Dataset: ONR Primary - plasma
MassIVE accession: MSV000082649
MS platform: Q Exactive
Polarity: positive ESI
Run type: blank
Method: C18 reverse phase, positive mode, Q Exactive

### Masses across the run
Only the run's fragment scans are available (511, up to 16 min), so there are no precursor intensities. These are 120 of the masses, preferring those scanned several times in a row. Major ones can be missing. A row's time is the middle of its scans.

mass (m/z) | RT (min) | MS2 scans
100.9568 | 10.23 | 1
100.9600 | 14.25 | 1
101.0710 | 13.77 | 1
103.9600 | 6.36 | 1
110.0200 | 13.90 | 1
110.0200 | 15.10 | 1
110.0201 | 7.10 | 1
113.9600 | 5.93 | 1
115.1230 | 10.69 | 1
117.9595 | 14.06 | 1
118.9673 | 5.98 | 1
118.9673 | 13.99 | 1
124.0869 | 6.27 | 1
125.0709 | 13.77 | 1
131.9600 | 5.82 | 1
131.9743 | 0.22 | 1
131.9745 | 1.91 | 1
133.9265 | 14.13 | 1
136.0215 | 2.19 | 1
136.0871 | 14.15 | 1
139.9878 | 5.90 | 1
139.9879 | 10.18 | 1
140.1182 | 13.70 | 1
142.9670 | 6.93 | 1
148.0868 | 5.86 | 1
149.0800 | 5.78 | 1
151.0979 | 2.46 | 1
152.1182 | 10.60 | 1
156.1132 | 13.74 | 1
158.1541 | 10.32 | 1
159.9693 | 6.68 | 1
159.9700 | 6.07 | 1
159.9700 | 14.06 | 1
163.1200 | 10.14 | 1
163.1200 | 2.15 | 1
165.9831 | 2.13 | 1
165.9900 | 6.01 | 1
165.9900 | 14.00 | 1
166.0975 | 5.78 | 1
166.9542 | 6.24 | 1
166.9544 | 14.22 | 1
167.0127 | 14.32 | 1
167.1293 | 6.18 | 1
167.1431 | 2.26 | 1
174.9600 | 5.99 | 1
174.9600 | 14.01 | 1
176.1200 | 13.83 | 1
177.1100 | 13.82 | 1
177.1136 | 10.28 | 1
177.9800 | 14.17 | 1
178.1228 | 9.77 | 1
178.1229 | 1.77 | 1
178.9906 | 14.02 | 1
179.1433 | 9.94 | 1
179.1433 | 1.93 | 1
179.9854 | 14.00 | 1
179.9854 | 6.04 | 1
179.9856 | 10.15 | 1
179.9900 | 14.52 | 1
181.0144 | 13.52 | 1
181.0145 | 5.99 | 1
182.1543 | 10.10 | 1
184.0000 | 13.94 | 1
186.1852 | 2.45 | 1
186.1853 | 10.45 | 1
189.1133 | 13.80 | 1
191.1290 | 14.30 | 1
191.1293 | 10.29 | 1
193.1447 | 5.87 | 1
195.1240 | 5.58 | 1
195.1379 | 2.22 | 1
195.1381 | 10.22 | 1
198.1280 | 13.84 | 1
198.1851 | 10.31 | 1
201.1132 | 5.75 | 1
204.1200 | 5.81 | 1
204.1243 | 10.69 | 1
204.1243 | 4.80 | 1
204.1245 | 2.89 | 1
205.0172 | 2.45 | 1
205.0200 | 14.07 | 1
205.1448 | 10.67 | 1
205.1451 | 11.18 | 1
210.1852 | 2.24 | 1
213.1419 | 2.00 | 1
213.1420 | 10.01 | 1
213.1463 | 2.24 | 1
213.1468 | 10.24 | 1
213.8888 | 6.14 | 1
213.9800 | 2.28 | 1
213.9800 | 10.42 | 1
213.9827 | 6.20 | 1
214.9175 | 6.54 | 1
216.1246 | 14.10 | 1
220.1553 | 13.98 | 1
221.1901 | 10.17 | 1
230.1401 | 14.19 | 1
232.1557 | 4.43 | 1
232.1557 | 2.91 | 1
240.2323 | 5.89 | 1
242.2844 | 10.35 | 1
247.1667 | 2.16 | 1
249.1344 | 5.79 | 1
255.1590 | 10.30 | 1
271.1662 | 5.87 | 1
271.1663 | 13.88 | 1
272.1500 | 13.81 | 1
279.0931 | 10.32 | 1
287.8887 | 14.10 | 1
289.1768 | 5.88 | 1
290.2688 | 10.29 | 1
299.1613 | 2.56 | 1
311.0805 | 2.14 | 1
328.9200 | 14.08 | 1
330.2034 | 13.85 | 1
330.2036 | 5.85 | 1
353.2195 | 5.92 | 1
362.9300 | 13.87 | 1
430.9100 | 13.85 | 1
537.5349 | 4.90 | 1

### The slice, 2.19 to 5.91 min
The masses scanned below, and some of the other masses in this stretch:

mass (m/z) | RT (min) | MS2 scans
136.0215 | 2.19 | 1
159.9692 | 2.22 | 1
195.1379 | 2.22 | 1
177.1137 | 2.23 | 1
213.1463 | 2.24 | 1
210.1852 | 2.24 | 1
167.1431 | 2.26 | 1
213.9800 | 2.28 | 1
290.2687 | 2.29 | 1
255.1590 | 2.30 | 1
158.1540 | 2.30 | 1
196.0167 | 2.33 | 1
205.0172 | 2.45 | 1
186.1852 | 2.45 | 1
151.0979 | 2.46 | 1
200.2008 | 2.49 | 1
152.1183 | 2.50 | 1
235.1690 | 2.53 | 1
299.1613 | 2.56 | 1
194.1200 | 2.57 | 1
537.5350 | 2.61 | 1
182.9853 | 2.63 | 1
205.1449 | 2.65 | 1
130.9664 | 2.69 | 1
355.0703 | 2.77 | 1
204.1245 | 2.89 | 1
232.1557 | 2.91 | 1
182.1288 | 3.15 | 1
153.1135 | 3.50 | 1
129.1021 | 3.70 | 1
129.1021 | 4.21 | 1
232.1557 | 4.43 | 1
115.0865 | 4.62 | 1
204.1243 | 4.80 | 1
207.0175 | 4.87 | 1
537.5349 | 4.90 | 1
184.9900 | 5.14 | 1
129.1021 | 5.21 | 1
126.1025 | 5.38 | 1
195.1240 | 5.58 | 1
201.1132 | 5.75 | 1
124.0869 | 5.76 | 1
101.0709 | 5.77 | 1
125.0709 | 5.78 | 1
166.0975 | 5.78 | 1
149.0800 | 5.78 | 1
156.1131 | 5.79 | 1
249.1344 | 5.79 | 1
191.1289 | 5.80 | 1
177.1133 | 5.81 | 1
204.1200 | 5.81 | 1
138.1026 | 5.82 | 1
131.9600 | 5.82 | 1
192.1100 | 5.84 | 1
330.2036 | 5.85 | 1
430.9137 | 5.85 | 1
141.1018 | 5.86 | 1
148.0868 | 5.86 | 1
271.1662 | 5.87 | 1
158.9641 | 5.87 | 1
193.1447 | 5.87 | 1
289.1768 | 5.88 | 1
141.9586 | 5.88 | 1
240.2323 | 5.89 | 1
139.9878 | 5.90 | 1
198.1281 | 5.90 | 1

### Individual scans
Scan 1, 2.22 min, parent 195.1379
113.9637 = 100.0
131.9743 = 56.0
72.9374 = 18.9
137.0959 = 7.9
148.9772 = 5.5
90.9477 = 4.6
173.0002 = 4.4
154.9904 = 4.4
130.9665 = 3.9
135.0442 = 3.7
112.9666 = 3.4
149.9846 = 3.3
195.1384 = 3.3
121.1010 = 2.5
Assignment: C12H19O2+; most likely C12H18O2 as [M+H]+. No structure assigned. Much of the strong signal is not assigned to this ion.

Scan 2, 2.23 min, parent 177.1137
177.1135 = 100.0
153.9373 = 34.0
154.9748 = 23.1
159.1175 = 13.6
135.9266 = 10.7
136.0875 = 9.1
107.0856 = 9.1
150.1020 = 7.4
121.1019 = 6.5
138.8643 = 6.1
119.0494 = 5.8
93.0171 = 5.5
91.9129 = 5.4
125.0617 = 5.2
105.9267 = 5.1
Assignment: Tentative composition C9H13N4+. The call may need more than this one scan.

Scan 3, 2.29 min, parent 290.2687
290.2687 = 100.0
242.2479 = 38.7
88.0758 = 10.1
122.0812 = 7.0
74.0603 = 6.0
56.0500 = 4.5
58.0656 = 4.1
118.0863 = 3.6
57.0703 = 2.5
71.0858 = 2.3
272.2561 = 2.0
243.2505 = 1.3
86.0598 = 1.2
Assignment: Tentatively N,N-bis(2-hydroxyethyl)dodecan-1-amine oxide, CCCCCCCCCCCC[N+]([O-])(CCO)CCO or a related isomer (C16H35NO3, [M+H]+).
Structure candidates for C16H35NO3 [M+H]+, most likely first: N,N-bis(2-hydroxyethyl)dodecan-1-amine oxide, CCCCCCCCCCCC[N+]([O-])(CCO)CCO (31%); none of these (69%)
Fragment ions: 56.0500: C3H6N+; 57.0703: C4H9+; 58.0656: C3H8N+; 71.0858: C5H11+; 74.0603: C3H8NO+; 88.0758: C4H10NO+; 118.0863: C5H12NO2+; 122.0812: C4H12NO3+; 242.2479: C15H32NO+; 290.2687: C16H36NO3+ (precursor)

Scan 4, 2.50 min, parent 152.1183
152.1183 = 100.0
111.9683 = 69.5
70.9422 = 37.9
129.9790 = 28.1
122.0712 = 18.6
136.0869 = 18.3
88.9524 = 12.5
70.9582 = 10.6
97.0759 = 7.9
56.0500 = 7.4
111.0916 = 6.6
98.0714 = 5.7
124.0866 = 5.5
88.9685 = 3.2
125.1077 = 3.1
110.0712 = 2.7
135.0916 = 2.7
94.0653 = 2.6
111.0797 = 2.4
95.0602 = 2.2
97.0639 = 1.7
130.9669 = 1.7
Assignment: Tentative composition C8H14N3+. The call may need more than this one scan. Much of the strong signal is not assigned to this ion.

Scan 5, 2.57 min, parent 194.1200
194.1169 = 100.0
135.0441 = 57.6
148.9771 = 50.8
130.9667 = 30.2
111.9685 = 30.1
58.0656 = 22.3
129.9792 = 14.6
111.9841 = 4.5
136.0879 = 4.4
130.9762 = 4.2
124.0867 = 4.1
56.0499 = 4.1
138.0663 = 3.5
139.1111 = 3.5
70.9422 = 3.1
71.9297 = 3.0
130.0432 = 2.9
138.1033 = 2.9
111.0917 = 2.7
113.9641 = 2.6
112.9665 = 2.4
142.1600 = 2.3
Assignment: C11H16NO2+; most likely C11H15NO2 as [M+H]+. No structure assigned.

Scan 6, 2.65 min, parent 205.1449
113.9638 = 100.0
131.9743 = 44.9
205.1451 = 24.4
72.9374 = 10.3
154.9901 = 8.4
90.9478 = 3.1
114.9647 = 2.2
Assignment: Likely inorganic or metal-containing ion.

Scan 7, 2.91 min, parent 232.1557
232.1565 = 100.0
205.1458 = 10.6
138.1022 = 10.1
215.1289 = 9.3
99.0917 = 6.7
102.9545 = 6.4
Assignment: C12H18N5+; most likely C12H17N5 as [M+H]+. No structure assigned.
Fragment ions: 99.0917: C5H11N2+; 138.1022: C7H12N3+; 215.1289: C12H15N4+; 232.1565: C12H18N5+ (precursor)

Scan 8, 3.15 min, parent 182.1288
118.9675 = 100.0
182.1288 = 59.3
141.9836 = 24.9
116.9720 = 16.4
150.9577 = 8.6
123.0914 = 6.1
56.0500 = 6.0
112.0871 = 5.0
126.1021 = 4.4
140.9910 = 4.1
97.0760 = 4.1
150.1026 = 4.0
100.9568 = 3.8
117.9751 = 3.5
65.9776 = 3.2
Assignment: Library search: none. No confident formula.

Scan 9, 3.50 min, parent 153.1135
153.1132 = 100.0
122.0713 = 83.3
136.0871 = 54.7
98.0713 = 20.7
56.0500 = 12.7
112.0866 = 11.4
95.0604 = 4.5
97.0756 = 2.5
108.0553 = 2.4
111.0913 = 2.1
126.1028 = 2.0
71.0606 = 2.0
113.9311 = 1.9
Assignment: C7H13N4+; most likely C7H12N4 as [M+H]+. No structure assigned.
Fragment ions: 56.0500: C3H6N+; 95.0604: C5H7N2+; 98.0713: C4H8N3+; 112.0866: C5H10N3+; 122.0713: C6H8N3+; 136.0871: C7H10N3+; 153.1132: C7H13N4+ (precursor)

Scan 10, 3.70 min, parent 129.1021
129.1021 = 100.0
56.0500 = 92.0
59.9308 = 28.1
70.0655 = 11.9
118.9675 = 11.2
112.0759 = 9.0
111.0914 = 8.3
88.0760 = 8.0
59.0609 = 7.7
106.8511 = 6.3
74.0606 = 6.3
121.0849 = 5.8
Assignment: C6H13N2O+; most likely C6H12N2O as [M+H]+. No structure assigned.
Fragment ions: 56.0500: C3H6N+; 59.0609: C2H7N2+; 70.0655: C4H8N+; 74.0606: C3H8NO+; 88.0760: C4H10NO+; 111.0914: C6H11N2+; 112.0759: C6H10NO+; 129.1021: C6H13N2O+ (precursor)

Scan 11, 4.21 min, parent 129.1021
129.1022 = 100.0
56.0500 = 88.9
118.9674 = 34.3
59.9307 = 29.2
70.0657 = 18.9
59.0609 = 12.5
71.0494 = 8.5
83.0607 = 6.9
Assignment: C6H13N2O+; most likely C6H12N2O as [M+H]+. No structure assigned.
Fragment ions: 56.0500: C3H6N+; 59.0609: C2H7N2+; 70.0657: C4H8N+; 71.0494: C4H7O+; 83.0607: C4H7N2+; 129.1022: C6H13N2O+ (precursor)

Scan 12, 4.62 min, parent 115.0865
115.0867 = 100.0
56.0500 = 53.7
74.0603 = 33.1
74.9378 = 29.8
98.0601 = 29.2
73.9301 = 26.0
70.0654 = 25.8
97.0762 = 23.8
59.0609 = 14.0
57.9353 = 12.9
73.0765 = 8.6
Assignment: Composition C5H11N2O+; not identified further.
Fragment ions: 56.0500: C3H6N+; 59.0609: C2H7N2+; 70.0654: C4H8N+; 73.0765: C3H9N2+; 74.0603: C3H8NO+; 97.0762: C5H9N2+; 98.0601: C5H8NO+; 115.0867: C5H11N2O+ (precursor)

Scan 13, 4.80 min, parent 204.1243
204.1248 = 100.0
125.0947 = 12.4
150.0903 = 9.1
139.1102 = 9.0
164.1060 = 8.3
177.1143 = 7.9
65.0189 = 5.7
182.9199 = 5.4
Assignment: Tentative composition C10H14N5+.
Fragment ions: 150.0903: C7H10N4+•; 164.1060: C8H12N4+•; 204.1248: C10H14N5+ (precursor)

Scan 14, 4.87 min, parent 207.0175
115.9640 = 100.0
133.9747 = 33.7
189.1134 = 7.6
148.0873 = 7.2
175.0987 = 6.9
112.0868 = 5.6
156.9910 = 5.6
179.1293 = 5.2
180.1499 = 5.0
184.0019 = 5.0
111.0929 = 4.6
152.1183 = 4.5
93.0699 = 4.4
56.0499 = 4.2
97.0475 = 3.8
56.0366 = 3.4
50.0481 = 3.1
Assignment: Likely inorganic or metal-containing ion.

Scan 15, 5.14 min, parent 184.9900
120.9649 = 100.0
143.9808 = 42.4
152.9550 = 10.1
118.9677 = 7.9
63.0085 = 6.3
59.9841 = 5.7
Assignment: Likely inorganic or metal-containing ion.

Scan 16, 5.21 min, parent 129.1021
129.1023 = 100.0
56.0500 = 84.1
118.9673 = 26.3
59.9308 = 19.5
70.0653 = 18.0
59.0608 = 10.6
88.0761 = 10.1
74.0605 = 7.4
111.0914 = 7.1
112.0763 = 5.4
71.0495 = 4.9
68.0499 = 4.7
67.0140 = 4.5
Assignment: C6H13N2O+; most likely C6H12N2O as [M+H]+. No structure assigned.
Fragment ions: 56.0500: C3H6N+; 59.0608: C2H7N2+; 68.0499: C4H6N+; 70.0653: C4H8N+; 71.0495: C4H7O+; 74.0605: C3H8NO+; 88.0761: C4H10NO+; 111.0914: C6H11N2+; 112.0763: C6H10NO+; 129.1023: C6H13N2O+ (precursor)

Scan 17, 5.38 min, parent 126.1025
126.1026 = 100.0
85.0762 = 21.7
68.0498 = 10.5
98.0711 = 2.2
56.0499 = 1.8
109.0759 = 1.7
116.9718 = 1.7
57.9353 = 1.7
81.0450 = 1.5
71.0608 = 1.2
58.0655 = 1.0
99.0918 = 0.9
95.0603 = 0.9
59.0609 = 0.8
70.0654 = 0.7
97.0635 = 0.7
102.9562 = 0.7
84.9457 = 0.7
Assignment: Composition C6H12N3+; not identified further.
Fragment ions: 56.0499: C3H6N+; 58.0655: C3H8N+; 68.0498: C4H6N+; 71.0608: C3H7N2+; 81.0450: C4H5N2+; 85.0762: C4H9N2+; 95.0603: C5H7N2+; 98.0711: C4H8N3+; 99.0918: C5H11N2+; 109.0759: C6H9N2+; 126.1026: C6H12N3+ (precursor)

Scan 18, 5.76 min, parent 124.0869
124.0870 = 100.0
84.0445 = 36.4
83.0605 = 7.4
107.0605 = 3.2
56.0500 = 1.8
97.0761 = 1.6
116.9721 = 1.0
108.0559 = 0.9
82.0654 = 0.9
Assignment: C6H10N3+; most likely C6H9N3 as [M+H]+. No structure assigned.

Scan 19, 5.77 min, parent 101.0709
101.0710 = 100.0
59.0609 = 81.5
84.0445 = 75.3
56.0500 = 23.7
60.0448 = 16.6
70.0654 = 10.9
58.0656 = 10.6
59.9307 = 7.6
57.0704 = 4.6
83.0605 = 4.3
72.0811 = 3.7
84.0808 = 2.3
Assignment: C4H9N2O+; most likely C4H8N2O as [M+H]+. No structure assigned.
Fragment ions: 56.0500: C3H6N+; 58.0656: C3H8N+; 59.0609: C2H7N2+; 60.0448: C2H6NO+; 83.0605: C4H7N2+; 84.0445: C4H6NO+; 101.0710: C4H9N2O+ (precursor)

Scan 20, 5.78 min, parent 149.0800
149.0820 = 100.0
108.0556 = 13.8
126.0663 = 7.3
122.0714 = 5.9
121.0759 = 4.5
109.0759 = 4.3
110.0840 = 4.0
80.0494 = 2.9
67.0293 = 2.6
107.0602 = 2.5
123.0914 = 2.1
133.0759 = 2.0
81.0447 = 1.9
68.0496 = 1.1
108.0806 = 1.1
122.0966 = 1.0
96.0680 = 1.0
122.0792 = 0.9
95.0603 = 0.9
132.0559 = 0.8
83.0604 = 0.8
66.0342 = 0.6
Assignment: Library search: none. No confident formula.

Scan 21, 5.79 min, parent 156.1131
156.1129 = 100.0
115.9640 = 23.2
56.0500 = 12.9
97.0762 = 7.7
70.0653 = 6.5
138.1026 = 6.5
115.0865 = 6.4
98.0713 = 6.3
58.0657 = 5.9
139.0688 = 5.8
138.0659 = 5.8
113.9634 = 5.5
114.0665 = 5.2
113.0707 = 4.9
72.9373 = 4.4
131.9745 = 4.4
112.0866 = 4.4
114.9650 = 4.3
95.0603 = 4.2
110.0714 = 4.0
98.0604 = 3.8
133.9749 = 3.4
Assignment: C7H14N3O+; most likely C7H13N3O as [M+H]+. No structure assigned.
Structure candidates for C7H13N3O [M+H]+, most likely first: N-[2-[(5S)-4,5-dihydro-1H-imidazol-5-yl]ethyl]acetamide, CC(=O)NCCC1CN=CN1 (11%); CN1C(=O)NC2CNCCC21 (5%); CC(=O)NN1C=CN(C)CC1 (in silico) (3%); OC1CNC2=NCCCN2C1 (in silico) (3%); none of these (78%)
Fragment ions: 56.0500: C3H6N+; 58.0657: C3H8N+; 70.0653: C4H8N+; 95.0603: C5H7N2+; 97.0762: C5H9N2+; 98.0604: C5H8NO+; 98.0713: C4H8N3+; 110.0714: C5H8N3+; 112.0866: C5H10N3+; 113.0707: C5H9N2O+; 114.0665: C4H8N3O+; 115.0865: C5H11N2O+; 138.1026: C7H12N3+; 156.1129: C7H14N3O+ (precursor)

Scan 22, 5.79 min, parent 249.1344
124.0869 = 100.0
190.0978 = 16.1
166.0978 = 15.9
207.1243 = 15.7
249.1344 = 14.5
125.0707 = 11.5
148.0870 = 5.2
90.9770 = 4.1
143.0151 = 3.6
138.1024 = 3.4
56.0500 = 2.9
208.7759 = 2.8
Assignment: Tentative composition C12H17N4O2+.
Fragment ions: 124.0869: C6H10N3+; 125.0707: C6H9N2O+; 148.0870: C8H10N3+; 166.0978: C8H12N3O+; 190.0978: C10H12N3O+; 207.1243: C10H15N4O+; 249.1344: C12H17N4O2+ (precursor)

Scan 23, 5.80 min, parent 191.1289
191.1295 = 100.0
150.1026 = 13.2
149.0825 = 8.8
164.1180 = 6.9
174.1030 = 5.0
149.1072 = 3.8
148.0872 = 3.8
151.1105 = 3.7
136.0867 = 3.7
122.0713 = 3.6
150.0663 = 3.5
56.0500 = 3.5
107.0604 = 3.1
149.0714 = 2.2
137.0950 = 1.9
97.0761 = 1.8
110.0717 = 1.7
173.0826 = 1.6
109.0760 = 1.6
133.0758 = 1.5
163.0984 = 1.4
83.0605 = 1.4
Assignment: Tentative composition C10H15N4+.
Fragment ions: 56.0500: C3H6N+; 83.0605: C4H7N2+; 97.0761: C5H9N2+; 107.0604: C6H7N2+; 109.0760: C6H9N2+; 110.0717: C5H8N3+; 122.0713: C6H8N3+; 133.0758: C8H9N2+; 136.0867: C7H10N3+; 137.0950: C7H11N3+•; 148.0872: C8H10N3+; 149.0825: C7H9N4+; 149.1072: C9H13N2+; 150.1026: C8H12N3+; 151.1105: C8H13N3+•; 163.0984: C8H11N4+; 164.1180: C9H14N3+; 174.1030: C10H12N3+; 191.1295: C10H15N4+ (precursor)

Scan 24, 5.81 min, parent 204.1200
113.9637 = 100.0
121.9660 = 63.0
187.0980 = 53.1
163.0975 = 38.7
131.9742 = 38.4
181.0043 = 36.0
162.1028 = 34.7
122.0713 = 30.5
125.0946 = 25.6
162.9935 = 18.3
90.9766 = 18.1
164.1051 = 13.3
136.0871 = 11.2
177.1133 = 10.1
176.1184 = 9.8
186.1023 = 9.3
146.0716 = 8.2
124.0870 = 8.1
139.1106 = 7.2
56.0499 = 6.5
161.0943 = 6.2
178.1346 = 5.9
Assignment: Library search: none. No confident formula.

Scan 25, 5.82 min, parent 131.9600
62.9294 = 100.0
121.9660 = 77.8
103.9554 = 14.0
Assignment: Likely inorganic or metal-containing ion.

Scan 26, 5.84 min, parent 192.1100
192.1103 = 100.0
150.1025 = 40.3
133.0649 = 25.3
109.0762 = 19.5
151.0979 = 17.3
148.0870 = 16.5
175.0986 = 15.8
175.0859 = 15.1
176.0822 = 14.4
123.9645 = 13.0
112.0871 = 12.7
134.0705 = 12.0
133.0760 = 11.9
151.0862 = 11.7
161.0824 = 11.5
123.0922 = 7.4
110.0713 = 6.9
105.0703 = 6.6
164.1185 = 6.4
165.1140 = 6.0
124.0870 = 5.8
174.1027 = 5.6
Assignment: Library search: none. No confident formula.

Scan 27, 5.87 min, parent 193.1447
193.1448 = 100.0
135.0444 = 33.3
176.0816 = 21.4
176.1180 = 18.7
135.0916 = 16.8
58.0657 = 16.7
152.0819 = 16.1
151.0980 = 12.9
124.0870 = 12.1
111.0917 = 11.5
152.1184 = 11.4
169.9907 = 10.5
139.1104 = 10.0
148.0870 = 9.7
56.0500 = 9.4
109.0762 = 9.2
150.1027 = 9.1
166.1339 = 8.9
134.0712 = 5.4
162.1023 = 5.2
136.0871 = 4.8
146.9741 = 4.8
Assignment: Composition C10H17N4+; not identified further. This ion alone may not settle the call.
Fragment ions: 56.0500: C3H6N+; 58.0657: C3H8N+; 109.0762: C6H9N2+; 111.0917: C6H11N2+; 124.0870: C6H10N3+; 134.0712: C7H8N3+; 135.0916: C8H11N2+; 136.0871: C7H10N3+; 148.0870: C8H10N3+; 150.1027: C8H12N3+; 151.0980: C7H11N4+; 152.1184: C8H14N3+; 162.1023: C9H12N3+; 166.1339: C9H16N3+; 176.1180: C10H14N3+; 193.1448: C10H17N4+ (precursor)

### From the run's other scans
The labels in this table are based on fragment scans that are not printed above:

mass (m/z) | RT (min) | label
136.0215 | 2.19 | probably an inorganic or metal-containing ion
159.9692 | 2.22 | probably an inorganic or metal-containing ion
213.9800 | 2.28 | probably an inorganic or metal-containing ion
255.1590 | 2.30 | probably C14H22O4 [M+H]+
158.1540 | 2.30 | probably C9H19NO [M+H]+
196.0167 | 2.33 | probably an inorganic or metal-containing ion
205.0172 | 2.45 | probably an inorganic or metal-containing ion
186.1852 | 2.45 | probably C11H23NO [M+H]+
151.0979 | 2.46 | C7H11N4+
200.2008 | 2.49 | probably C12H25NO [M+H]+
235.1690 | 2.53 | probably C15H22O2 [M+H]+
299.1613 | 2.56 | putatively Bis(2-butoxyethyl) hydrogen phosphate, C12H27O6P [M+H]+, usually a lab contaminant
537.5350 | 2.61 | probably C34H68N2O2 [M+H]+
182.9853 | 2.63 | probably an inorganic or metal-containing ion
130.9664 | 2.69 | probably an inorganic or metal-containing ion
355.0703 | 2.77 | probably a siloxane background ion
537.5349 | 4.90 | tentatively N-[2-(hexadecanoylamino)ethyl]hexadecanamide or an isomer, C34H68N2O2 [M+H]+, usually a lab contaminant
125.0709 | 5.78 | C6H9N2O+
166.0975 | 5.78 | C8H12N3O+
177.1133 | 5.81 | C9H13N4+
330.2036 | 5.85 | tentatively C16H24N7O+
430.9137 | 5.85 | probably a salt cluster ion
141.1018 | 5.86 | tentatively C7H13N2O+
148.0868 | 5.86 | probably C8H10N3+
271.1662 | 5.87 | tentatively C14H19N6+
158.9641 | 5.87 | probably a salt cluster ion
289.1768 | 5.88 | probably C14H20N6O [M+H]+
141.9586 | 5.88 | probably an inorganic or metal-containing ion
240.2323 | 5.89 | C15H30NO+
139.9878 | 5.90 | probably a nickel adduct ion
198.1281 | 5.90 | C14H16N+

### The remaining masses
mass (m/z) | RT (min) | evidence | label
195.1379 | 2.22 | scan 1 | probably C12H18O2 [M+H]+ (the spectrum may be mixed)
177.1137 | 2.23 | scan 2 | tentatively C9H13N4+
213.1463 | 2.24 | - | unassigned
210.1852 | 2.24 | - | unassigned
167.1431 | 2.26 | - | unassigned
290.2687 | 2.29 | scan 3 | tentatively N,N-bis(2-hydroxyethyl)dodecan-1-amine oxide or an isomer, C16H35NO3 [M+H]+, usually a lab contaminant
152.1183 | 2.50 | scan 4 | tentatively C8H14N3+ (the spectrum may be mixed)
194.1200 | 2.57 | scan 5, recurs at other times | probably C11H15NO2 [M+H]+ (perhaps background, or a peak's tail)
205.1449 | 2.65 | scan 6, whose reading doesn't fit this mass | unassigned
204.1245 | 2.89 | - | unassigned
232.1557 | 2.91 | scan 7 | probably C12H17N5 [M+H]+
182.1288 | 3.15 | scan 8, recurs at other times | unassigned (perhaps background, or a peak's tail)
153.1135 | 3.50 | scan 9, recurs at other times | probably C7H12N4 [M+H]+ (perhaps background, or a peak's tail)
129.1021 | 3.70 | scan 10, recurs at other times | probably C6H12N2O [M+H]+ (perhaps background, or a peak's tail)
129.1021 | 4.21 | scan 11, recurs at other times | probably C6H12N2O [M+H]+ (perhaps background, or a peak's tail)
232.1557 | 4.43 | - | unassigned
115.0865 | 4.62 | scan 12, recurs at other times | C5H11N2O+ (perhaps background, or a peak's tail)
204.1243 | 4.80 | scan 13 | tentatively C10H14N5+
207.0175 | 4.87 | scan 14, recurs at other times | probably an inorganic or metal-containing ion (perhaps background, or a peak's tail)
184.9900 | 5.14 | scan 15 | probably an inorganic or metal-containing ion
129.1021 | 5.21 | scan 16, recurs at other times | probably C6H12N2O [M+H]+ (perhaps background, or a peak's tail)
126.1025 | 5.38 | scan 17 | C6H12N3+
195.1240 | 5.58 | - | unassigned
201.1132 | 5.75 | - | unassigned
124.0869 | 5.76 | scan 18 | probably C6H9N3 [M+H]+
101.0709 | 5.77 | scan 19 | probably C4H8N2O [M+H]+
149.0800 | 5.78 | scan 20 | unassigned
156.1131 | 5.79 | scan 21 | probably C7H13N3O [M+H]+
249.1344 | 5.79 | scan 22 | tentatively C12H17N4O2+
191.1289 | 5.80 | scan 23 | tentatively C10H15N4+
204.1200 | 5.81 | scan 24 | unassigned
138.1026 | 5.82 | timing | probably [M+H-H2O]+ of the molecule that gives 156.1131 (C7H13N3O)
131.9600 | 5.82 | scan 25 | probably an inorganic or metal-containing ion
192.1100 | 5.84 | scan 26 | unassigned
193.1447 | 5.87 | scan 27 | probably C10H17N4+

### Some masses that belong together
- At 5.79 min, 2 masses probably come from one molecule, C7H13N3O: 156.1131 [M+H]+ and 138.1026 [M+H-H2O]+.